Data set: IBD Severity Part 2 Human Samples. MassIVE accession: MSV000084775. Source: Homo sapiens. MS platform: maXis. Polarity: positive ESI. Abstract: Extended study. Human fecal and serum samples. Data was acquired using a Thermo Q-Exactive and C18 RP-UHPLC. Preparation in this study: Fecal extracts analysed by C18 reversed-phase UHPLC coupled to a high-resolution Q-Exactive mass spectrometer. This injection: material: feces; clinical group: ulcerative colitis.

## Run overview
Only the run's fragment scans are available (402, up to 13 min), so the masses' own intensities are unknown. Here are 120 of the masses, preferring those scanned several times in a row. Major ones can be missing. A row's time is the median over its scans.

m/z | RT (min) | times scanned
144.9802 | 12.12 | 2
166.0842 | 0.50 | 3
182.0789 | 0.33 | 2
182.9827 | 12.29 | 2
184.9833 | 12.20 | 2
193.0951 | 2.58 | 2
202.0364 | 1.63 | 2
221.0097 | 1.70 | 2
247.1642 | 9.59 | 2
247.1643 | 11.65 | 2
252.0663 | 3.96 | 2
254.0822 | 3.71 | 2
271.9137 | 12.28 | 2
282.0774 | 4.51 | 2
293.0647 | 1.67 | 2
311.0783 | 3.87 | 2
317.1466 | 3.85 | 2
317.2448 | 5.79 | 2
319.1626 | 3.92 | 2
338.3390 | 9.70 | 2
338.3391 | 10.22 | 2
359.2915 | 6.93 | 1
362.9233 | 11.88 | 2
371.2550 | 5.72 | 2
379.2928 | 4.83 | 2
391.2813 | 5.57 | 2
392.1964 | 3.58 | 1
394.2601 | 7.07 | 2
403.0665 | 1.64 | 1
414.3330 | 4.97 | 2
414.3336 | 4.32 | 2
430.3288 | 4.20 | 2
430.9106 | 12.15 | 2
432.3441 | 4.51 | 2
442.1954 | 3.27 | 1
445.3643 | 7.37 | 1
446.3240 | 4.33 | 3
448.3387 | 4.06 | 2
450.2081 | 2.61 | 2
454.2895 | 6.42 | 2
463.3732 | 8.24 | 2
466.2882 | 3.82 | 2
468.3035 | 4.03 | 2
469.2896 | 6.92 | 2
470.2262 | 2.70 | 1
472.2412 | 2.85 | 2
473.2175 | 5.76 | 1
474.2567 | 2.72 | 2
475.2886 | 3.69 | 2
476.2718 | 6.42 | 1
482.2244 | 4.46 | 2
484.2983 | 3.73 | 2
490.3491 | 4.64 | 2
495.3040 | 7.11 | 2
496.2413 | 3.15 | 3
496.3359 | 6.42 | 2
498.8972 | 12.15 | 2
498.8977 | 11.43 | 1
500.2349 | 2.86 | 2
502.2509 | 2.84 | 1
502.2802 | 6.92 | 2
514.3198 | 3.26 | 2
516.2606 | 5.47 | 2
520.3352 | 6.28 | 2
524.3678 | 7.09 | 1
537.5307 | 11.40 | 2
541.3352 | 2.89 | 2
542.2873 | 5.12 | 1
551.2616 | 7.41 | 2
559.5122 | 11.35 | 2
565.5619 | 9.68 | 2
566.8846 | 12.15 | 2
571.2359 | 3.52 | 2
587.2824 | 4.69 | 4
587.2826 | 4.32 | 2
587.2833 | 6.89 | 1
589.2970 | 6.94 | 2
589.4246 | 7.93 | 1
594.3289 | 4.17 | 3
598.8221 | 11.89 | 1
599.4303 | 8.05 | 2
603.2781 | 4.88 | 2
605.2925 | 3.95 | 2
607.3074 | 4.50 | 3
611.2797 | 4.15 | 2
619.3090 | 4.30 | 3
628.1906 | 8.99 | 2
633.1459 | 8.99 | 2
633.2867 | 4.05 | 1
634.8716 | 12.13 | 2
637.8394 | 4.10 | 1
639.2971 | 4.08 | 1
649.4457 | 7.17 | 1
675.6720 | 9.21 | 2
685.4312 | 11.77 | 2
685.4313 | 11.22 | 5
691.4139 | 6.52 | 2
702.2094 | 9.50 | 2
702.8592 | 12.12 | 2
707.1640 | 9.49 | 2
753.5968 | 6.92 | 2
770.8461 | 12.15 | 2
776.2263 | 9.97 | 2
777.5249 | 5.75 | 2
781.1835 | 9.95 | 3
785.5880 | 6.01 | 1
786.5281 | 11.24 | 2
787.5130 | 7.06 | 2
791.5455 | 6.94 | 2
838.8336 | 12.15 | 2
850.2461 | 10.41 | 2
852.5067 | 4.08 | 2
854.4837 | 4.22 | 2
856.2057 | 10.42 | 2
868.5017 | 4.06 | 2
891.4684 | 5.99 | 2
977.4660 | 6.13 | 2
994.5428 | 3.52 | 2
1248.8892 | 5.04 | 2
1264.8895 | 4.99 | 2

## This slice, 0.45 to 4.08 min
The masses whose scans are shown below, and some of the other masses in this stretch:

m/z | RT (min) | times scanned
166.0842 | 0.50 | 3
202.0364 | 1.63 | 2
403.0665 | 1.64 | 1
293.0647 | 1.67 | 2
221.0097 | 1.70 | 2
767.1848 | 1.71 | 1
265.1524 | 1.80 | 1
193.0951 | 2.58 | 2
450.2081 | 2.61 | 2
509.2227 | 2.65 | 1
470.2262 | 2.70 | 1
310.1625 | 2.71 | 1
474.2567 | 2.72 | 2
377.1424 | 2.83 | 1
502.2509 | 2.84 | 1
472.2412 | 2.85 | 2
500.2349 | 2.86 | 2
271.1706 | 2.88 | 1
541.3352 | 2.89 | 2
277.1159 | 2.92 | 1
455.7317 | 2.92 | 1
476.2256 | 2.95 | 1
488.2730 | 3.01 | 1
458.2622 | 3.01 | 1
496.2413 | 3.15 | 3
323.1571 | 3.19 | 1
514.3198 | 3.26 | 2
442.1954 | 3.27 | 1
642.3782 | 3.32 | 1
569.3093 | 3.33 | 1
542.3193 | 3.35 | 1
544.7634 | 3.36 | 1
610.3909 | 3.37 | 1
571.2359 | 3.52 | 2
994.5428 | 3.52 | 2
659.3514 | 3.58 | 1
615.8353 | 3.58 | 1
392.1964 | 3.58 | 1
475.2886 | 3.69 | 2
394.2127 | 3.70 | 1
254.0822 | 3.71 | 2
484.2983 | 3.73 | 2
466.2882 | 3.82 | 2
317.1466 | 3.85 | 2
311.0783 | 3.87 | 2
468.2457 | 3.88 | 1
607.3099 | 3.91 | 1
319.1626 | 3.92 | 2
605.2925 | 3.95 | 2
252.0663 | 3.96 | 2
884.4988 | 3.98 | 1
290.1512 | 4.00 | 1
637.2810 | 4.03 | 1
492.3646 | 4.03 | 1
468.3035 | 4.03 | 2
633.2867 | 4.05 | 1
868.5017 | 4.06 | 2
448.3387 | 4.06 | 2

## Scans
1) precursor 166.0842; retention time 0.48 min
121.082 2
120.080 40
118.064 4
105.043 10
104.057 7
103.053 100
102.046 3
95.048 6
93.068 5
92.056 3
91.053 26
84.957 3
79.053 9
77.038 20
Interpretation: Tentatively Phenylalanine, NC(Cc1ccccc1)C(=O)O (C9H11NO2, [M+H]+). Estimated probability 0.68.
Fragment ions: 77.038 C6H5+ (C3H7NO2 lost) | 79.053 C6H7+ (C3H5NO2 lost) | 91.053 C7H7+ (C2H5NO2 lost) | 95.048 C6H7O+ (C3H5NO lost) | 103.053 C8H7+ (CH5NO2 lost) | 118.064 C8H8N+ (CH4O2 lost) | 120.080 C8H10N+ (CH2O2 lost)
Candidates for C9H11NO2 [M+H]+, with the chance of each: Phenylalanine, NC(Cc1ccccc1)C(=O)O, p=0.68 | not listed, p=0.32

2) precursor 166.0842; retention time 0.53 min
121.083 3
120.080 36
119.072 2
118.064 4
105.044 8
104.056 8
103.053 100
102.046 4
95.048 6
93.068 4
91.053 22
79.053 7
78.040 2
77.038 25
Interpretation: Tentatively Phenylalanine, NC(Cc1ccccc1)C(=O)O (C9H11NO2, [M+H]+). Estimated probability 0.68.
Fragment ions: 77.038 C6H5+ (C3H7NO2 lost) | 79.053 C6H7+ (C3H5NO2 lost) | 91.053 C7H7+ (C2H5NO2 lost) | 93.068 C7H9+ (C2H3NO2 lost) | 95.048 C6H7O+ (C3H5NO lost) | 103.053 C8H7+ (CH5NO2 lost) | 118.064 C8H8N+ (CH4O2 lost) | 120.080 C8H10N+ (CH2O2 lost)
Candidates for C9H11NO2 [M+H]+, with the chance of each: Phenylalanine, NC(Cc1ccccc1)C(=O)O, p=0.68 | not listed, p=0.32

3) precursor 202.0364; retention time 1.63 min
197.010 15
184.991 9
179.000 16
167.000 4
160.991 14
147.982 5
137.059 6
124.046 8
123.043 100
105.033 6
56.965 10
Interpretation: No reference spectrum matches. Tentative formulas, best first: C7H9ClN3O2+ 0.09. Small ions: 123.043 C7H7O2+.

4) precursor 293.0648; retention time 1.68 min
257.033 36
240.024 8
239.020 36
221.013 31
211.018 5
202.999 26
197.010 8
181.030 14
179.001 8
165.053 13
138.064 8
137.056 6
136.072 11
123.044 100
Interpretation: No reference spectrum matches. No confident formula. Small ions: 123.044 C7H7O2+.

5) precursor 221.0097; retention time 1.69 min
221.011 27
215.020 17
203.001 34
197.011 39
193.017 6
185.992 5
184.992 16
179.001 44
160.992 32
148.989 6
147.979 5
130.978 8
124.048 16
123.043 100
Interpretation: Ion C7H9O6S+, likely [M+H]+ of C7H8O6S; structure open.

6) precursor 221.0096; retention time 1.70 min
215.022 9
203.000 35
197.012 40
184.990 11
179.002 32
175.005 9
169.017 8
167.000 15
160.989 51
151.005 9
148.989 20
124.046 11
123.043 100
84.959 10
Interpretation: Ion C7H9O6S+, likely [M+H]+ of C7H8O6S; structure open. Estimated probability 0.73.
Fragment ions: 123.043 C7H7O2+ (H2O4S lost) | 148.989 C4H5O4S+ (C3H4O2 lost) | 151.005 C4H7O4S+ (C3H2O2 lost) | 160.989 C5H5O4S+ (C2H4O2 lost) | 167.000 C4H7O5S+ (C3H2O lost) | 175.005 C6H7O4S+ (CH2O2 lost) | 203.000 C7H7O5S+ (H2O lost)

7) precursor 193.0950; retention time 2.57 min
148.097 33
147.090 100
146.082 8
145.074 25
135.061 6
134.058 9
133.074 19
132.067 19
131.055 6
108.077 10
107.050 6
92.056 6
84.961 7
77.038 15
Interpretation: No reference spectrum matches. No confident formula. Losses from the precursor: CH2O2 to 147.090, C2H4O2 to 133.074. Small ions: 147.090 C9H11N2+, 133.074 C8H9N2+, 77.038 C6H5+.

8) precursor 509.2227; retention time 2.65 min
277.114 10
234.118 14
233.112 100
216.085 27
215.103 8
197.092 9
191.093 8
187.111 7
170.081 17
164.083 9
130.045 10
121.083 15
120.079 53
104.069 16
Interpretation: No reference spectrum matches. No confident formula. Small ions: 170.081 C8H12NO3+, 104.069 C4H10NO2+.

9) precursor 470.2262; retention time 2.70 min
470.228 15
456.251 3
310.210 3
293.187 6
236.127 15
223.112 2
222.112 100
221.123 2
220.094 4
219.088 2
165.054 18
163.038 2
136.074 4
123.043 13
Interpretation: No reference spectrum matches. Tentative formulas, best first: C20H37N3NaO6S+ 0.08. Small ions: 123.043 C7H7O2+.

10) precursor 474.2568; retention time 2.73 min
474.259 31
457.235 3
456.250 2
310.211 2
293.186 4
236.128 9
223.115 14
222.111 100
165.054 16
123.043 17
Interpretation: [M+H]+ of C25H35N3O6, probably Di-dihydrocaffeoyl spermidine, O=C(CCc1ccc(O)c(O)c1)NCCCCNCCCNC(=O)CCc1ccc(O)c(O)c1. Estimated probability 0.81. Class: Phenols.
Fragment ions: 123.043 C7H7O2+ from *Cc1ccc(O)c(O)c1 | 165.054 C9H9O3+ from *C(=O)CCc1ccc(O)c(O)c1 | 222.111 C12H16NO3+ from *CCCNC(=O)CCc1ccc(O)c(O)c1 | 474.259 C25H36N3O6+ (precursor)
Candidates for C25H35N3O6 [M+H]+, with the chance of each: Di-dihydrocaffeoyl spermidine, O=C(CCc1ccc(O)c(O)c1)NCCCCNCCCNC(=O)CCc1ccc(O)c(O)c1, p=0.81 | NCCCCN(CCCNC(=O)CCc1ccc(O)c(O)c1)C(=O)CCc1ccc(O)c(O)c1, p=0.06 | NCCCNCCCCN(C(=O)CCc1ccc(O)c(O)c1)C(=O)CCc1ccc(O)c(O)c1, p=0.03 | NCCCN(CCCCNC(=O)CCc1ccc(O)c(O)c1)C(=O)CCc1ccc(O)c(O)c1, p=0.03 | not listed, p=0.07

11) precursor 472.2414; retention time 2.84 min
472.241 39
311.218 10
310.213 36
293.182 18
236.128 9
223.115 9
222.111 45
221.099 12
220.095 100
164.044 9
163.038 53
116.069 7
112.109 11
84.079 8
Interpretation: Tentatively O=C(C=Cc1ccc(O)c(O)c1)NCCCNCCCCNC(=O)CCc1ccc(O)c(O)c1 (C25H33N3O6, [M+H]+). Estimated probability 0.61.
Fragment ions: 163.038 C9H7O3+ | 220.095 C12H14NO3+ | 222.111 C12H16NO3+ | 310.213 C21H28NO+ | 472.241 C25H34N3O6+ (precursor)
Candidates for C25H33N3O6 [M+H]+, with the chance of each: O=C(C=Cc1ccc(O)c(O)c1)NCCCNCCCCNC(=O)CCc1ccc(O)c(O)c1, p=0.61 | not listed, p=0.39

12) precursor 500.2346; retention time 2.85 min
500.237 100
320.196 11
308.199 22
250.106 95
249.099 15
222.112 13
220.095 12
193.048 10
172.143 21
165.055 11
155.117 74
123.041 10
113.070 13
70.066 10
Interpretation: Ion C26H34N3O7+, likely [M+H]+ of C26H33N3O7; structure open. A better scan would help confirm this. Estimated probability 0.72.
Fragment ions: 113.070 C5H9N2O+ | 155.117 C8H15N2O+ | 172.143 C8H18N3O+ | 193.048 C10H9O4+ | 220.095 C12H14NO3+ | 222.112 C12H16NO3+ | 249.099 C13H15NO4+• | 250.106 C13H16NO4+ | 308.199 C21H26NO+ | 320.196 C19H28O4+• | 500.237 C26H34N3O7+ (precursor)

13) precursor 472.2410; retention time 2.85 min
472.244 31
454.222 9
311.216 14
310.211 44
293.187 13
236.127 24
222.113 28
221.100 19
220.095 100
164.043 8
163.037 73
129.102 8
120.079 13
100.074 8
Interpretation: Tentatively O=C(C=Cc1ccc(O)c(O)c1)NCCCNCCCCNC(=O)CCc1ccc(O)c(O)c1 (C25H33N3O6, [M+H]+). Estimated probability 0.61.
Fragment ions: 100.074 C5H10NO+ | 120.079 C8H10N+ | 129.102 C6H13N2O+ | 163.037 C9H7O3+ | 220.095 C12H14NO3+ | 222.113 C15H14N2+• | 236.127 C13H18NO3+ | 293.187 C21H25O+ | 310.211 C16H28N3O3+ | 472.244 C25H34N3O6+ (precursor)
Candidates for C25H33N3O6 [M+H]+, with the chance of each: O=C(C=Cc1ccc(O)c(O)c1)NCCCNCCCCNC(=O)CCc1ccc(O)c(O)c1, p=0.61 | not listed, p=0.39

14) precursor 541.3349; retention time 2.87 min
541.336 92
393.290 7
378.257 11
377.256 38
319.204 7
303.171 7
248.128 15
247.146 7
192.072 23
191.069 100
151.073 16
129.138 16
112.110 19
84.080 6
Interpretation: Ion C30H45N4O5+, likely [M+H]+ of C30H44N4O5; structure open. Estimated probability 0.84.
Fragment ions: 84.080 C5H10N+ | 129.138 C7H17N2+ | 151.073 C7H9N3O+• | 191.069 C11H11O3+ | 247.146 C19H19+ | 319.204 C23H27O+ | 377.256 C25H33N2O+ | 541.336 C30H45N4O5+ (precursor)

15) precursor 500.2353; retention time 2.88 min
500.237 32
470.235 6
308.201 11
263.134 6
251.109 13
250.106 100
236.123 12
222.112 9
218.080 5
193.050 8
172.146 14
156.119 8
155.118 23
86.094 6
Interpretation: Ion C26H34N3O7+, likely [M+H]+ of C26H33N3O7; structure open. Estimated probability 0.77.
Fragment ions: 218.080 C12H12NO3+ | 236.123 C8H18N3O5+ | 250.106 C13H16NO4+ | 500.237 C26H34N3O7+ (precursor)

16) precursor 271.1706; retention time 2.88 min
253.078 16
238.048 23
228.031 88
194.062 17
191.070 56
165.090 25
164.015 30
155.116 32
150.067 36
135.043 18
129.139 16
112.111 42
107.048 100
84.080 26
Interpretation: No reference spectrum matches. No confident formula.

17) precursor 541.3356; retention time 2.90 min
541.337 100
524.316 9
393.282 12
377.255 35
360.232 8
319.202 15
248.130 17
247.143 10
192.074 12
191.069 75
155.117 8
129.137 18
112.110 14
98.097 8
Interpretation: Ion C30H45N4O5+, likely [M+H]+ of C30H44N4O5; structure open. Estimated probability 0.85.
Fragment ions: 112.110 C7H14N+ | 129.137 C7H17N2+ | 155.117 C8H15N2O+ | 191.069 C11H11O3+ | 248.130 C17H16N2+• | 319.202 C21H25N3+• | 377.255 C25H33N2O+ | 393.282 C21H37N4O3+ | 541.337 C30H45N4O5+ (precursor)

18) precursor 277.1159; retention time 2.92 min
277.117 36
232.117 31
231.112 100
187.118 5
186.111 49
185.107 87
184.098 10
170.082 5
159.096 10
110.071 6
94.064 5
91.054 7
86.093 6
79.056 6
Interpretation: Ion C14H17N2O4+, likely [M+H]+ of C14H16N2O4; structure open. Estimated probability 0.81.
Fragment ions: 91.054 C7H7+ | 94.064 C6H8N+ | 185.107 C12H13N2+ (C2H4O4 lost) | 231.112 C13H15N2O2+ (CH2O2 lost) | 277.117 C14H17N2O4+ (precursor)

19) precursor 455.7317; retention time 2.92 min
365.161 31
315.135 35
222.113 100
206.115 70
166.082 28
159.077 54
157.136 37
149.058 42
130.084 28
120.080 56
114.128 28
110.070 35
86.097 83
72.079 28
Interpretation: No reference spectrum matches. No confident formula. Small ions: 120.080 C8H10N+, 110.070 C5H8N3+. Possible markers: 120.080 (phenylalanine immonium), 110.070 (histidine immonium).

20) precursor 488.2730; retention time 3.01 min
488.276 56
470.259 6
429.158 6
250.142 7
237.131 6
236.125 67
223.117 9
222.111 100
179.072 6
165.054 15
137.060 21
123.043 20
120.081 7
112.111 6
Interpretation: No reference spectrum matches. No confident formula. Small ions: 123.043 C7H7O2+, 112.111 C7H14N+.

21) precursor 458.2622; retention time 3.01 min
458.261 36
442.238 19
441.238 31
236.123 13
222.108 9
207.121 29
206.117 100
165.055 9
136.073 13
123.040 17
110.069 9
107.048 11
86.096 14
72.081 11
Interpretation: Ion C25H36N3O5+, likely [M+H]+ of C25H35N3O5; structure open. A better scan would help confirm this. Estimated probability 0.78.
Fragment ions: 72.081 C4H10N+ | 86.096 C5H12N+ | 107.048 C7H7O+ | 110.069 C5H8N3+ | 123.040 C2H7N2O4+ | 206.117 C12H16NO2+ | 236.123 C8H18N3O5+ | 458.261 C25H36N3O5+ (precursor)

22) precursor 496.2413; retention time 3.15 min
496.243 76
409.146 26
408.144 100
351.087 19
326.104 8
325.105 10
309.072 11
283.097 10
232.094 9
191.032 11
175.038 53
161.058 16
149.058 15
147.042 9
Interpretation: Ion C27H34N3O6+, likely [M+H]+ of C27H33N3O6; structure open.

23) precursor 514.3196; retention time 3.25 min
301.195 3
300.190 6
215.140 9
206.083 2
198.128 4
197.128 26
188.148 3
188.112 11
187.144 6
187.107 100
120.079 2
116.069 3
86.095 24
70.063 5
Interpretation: Tentative composition C24H44N5O7+. This spectrum alone may not be enough to confirm it. Estimated probability 0.57.
Fragment ions: 187.107 C8H15N2O3+ | 300.190 C14H26N3O4+

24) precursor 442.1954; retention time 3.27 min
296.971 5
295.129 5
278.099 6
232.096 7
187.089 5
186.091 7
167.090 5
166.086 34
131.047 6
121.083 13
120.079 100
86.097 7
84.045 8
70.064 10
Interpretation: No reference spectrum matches. No confident formula. Small ions: 120.079 C8H10N+, 70.064 C4H8N+. Possible markers: 120.079 (phenylalanine immonium).

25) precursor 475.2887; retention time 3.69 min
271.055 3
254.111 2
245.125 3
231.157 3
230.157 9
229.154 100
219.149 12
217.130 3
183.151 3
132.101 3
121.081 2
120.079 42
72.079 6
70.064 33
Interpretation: The ion is C25H39N4O5+.

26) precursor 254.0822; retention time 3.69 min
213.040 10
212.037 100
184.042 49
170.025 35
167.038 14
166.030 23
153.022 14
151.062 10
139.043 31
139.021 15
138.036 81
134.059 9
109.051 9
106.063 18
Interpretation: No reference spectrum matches. Tentative formulas, best first: C12H16NO3S+ 0.63. If right, neutral C12H15NO3S, [M+H]+. Assuming C12H16NO3S+: assigned ions: 212.037 C9H10NO3S+, 184.042 C8H10NO2S+, 170.025 C7H8NO2S+, 166.030 C8H8NOS+, 139.021 C7H7OS+, 138.036 C7H8NS+, 134.059 C8H8NO+, 106.063 C7H8N+. Losses from the precursor: C3H6 to 212.037.

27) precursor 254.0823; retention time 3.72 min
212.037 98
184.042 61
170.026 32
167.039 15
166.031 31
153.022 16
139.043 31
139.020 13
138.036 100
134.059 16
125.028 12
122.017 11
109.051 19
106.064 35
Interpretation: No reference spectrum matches. Tentative formulas, best first: C12H16NO3S+ 0.76. If right, neutral C12H15NO3S, [M+H]+. Assuming C12H16NO3S+: peaks explained: 212.037 C9H10NO3S+, 184.042 C8H10NO2S+, 170.026 C7H8NO2S+, 166.031 C8H8NOS+, 139.020 C7H7OS+, 138.036 C7H8NS+, 134.059 C8H8NO+, 106.064 C7H8N+. Losses from the precursor: C3H6 to 212.037.

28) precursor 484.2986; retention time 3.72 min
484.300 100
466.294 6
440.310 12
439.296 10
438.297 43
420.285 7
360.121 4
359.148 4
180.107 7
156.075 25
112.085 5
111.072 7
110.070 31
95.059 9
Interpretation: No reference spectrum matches. No confident formula. Losses from the precursor: CO2 to 440.310. Small ions: 156.075 C6H10N3O2+, 95.059 C5H7N2+.

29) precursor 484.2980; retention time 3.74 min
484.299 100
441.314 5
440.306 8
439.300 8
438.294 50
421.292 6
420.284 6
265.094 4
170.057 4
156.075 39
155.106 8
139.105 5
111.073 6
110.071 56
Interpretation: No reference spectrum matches. No confident formula. Losses from the precursor: CH2O2 to 438.294. Small ions: 156.075 C6H10N3O2+, 155.106 C9H15O2+.

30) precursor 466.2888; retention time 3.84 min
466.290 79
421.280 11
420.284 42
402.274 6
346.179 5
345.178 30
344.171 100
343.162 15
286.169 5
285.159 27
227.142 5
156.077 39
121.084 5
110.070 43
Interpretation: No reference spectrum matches. No confident formula. Losses from the precursor: CH2O2 to 420.284. Small ions: 110.070 C5H8N3+. Possible markers: 110.070 (histidine immonium).

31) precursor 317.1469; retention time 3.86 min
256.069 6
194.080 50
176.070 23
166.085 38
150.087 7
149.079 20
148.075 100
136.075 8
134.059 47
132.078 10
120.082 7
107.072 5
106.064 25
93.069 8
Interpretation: Ion C17H21N2O4+, likely [M+H]+ of C17H20N2O4; structure open. Estimated probability 0.83.
Fragment ions: 93.069 C7H9+ | 106.064 C7H8N+ | 134.059 C8H8NO+ | 136.075 C8H10NO+ | 148.075 C9H10NO+ | 166.085 C9H12NO2+ | 176.070 C10H10NO2+ | 194.080 C10H12NO3+
Candidates for C17H20N2O4 [M+H]+, with the chance of each: Cc1c(C=O)[nH]c(Cc2[nH]c(C=O)c(C)c2CCC(=O)O)c1C (in silico), p=0.13 | Cc1c(C=O)[nH]c(Cc2[nH]c(C=O)c(CCC(=O)O)c2C)c1C (in silico), p=0.03 | not listed, p=0.84

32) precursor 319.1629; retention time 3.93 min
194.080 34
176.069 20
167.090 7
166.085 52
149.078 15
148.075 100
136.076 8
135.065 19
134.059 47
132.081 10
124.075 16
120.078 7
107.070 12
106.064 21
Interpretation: Ion C17H23N2O4+, likely [M+H]+ of C17H22N2O4; structure open. Estimated probability 0.86.
Fragment ions: 106.064 C7H8N+ | 107.070 C4H11O3+ | 124.075 C7H10NO+ | 132.081 C9H10N+ | 134.059 C8H8NO+ | 148.075 C9H10NO+ | 166.085 C9H12NO2+ | 176.069 C10H10NO2+ | 194.080 C10H12NO3+

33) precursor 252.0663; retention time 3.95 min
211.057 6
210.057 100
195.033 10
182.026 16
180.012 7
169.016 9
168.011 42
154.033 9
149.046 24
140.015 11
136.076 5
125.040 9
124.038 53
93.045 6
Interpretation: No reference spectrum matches. No confident formula. Losses from the precursor: C2H2O to 210.057. Small ions: 93.045 C5H5N2+.

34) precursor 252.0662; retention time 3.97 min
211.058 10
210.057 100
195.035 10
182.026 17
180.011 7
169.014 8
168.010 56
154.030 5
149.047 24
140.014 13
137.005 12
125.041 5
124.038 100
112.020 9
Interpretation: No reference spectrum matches. Tentative formulas, best first: C12H14NO3S+ 0.19.

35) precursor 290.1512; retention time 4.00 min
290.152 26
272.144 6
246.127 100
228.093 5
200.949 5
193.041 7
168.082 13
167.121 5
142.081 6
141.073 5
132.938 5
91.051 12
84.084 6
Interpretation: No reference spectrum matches. Tentative formulas, best first: C20H20NO+ 0.45.

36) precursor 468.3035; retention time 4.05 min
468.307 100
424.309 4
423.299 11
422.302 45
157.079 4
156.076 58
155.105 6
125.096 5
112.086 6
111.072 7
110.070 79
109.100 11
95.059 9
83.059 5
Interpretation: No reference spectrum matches. No confident formula. Small ions: 155.105 C9H15O2+, 125.096 C8H13O+, 112.086 C5H10N3+, 110.070 C5H8N3+, 109.100 C8H13+, 95.059 C5H7N2+, 83.059 C4H7N2+. Possible markers: 110.070 (histidine immonium).

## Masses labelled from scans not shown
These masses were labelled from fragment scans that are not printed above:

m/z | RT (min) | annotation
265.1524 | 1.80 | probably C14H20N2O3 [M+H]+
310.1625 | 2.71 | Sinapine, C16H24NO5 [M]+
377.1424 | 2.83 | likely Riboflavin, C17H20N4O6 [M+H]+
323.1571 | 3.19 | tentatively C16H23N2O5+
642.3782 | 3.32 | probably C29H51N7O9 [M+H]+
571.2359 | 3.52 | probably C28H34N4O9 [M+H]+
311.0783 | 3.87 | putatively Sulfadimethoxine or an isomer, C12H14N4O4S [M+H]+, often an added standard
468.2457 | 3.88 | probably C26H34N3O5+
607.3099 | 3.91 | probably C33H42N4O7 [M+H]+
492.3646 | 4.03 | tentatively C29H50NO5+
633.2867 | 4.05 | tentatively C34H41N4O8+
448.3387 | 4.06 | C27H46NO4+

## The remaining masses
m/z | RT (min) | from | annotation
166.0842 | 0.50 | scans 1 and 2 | tentatively Phenylalanine, C9H11NO2 [M+H]+
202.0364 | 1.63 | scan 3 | no label
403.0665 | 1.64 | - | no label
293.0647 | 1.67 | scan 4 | no label
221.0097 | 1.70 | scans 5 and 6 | probably C7H8O6S [M+H]+
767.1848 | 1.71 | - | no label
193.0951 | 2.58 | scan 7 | no label
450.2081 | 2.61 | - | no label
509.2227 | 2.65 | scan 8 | no label
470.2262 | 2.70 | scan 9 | no label
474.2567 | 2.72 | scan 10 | likely Di-dihydrocaffeoyl spermidine, C25H35N3O6 [M+H]+
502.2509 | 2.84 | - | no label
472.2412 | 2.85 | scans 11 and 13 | tentatively O=C(C=Cc1ccc(O)c(O)c1)NCCCNCCCCNC(=O)CCc1ccc(O)c(O)c1, C25H33N3O6 [M+H]+
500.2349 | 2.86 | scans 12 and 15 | probably C26H33N3O7 [M+H]+
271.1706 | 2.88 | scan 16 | no label
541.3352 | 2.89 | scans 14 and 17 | probably C30H44N4O5 [M+H]+
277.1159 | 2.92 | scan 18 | probably C14H16N2O4 [M+H]+
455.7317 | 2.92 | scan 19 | no label
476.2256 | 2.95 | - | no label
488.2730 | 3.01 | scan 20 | no label
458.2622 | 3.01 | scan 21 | probably C25H35N3O5 [M+H]+
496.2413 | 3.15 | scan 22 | probably C27H33N3O6 [M+H]+
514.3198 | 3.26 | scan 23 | tentatively C24H44N5O7+
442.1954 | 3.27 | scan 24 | no label
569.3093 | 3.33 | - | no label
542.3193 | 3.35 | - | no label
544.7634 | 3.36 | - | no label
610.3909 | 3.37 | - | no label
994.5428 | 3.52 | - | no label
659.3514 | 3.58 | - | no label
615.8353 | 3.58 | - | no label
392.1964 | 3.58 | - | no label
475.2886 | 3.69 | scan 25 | probably C25H39N4O5+
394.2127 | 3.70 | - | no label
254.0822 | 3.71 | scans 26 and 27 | no label
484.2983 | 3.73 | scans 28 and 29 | no label
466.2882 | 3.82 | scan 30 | no label
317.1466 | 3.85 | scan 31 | probably C17H20N2O4 [M+H]+
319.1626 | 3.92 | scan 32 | probably C17H22N2O4 [M+H]+
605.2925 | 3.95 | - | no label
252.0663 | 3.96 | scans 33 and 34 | no label
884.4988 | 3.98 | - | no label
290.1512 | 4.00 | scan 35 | no label
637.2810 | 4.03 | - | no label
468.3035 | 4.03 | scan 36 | no label
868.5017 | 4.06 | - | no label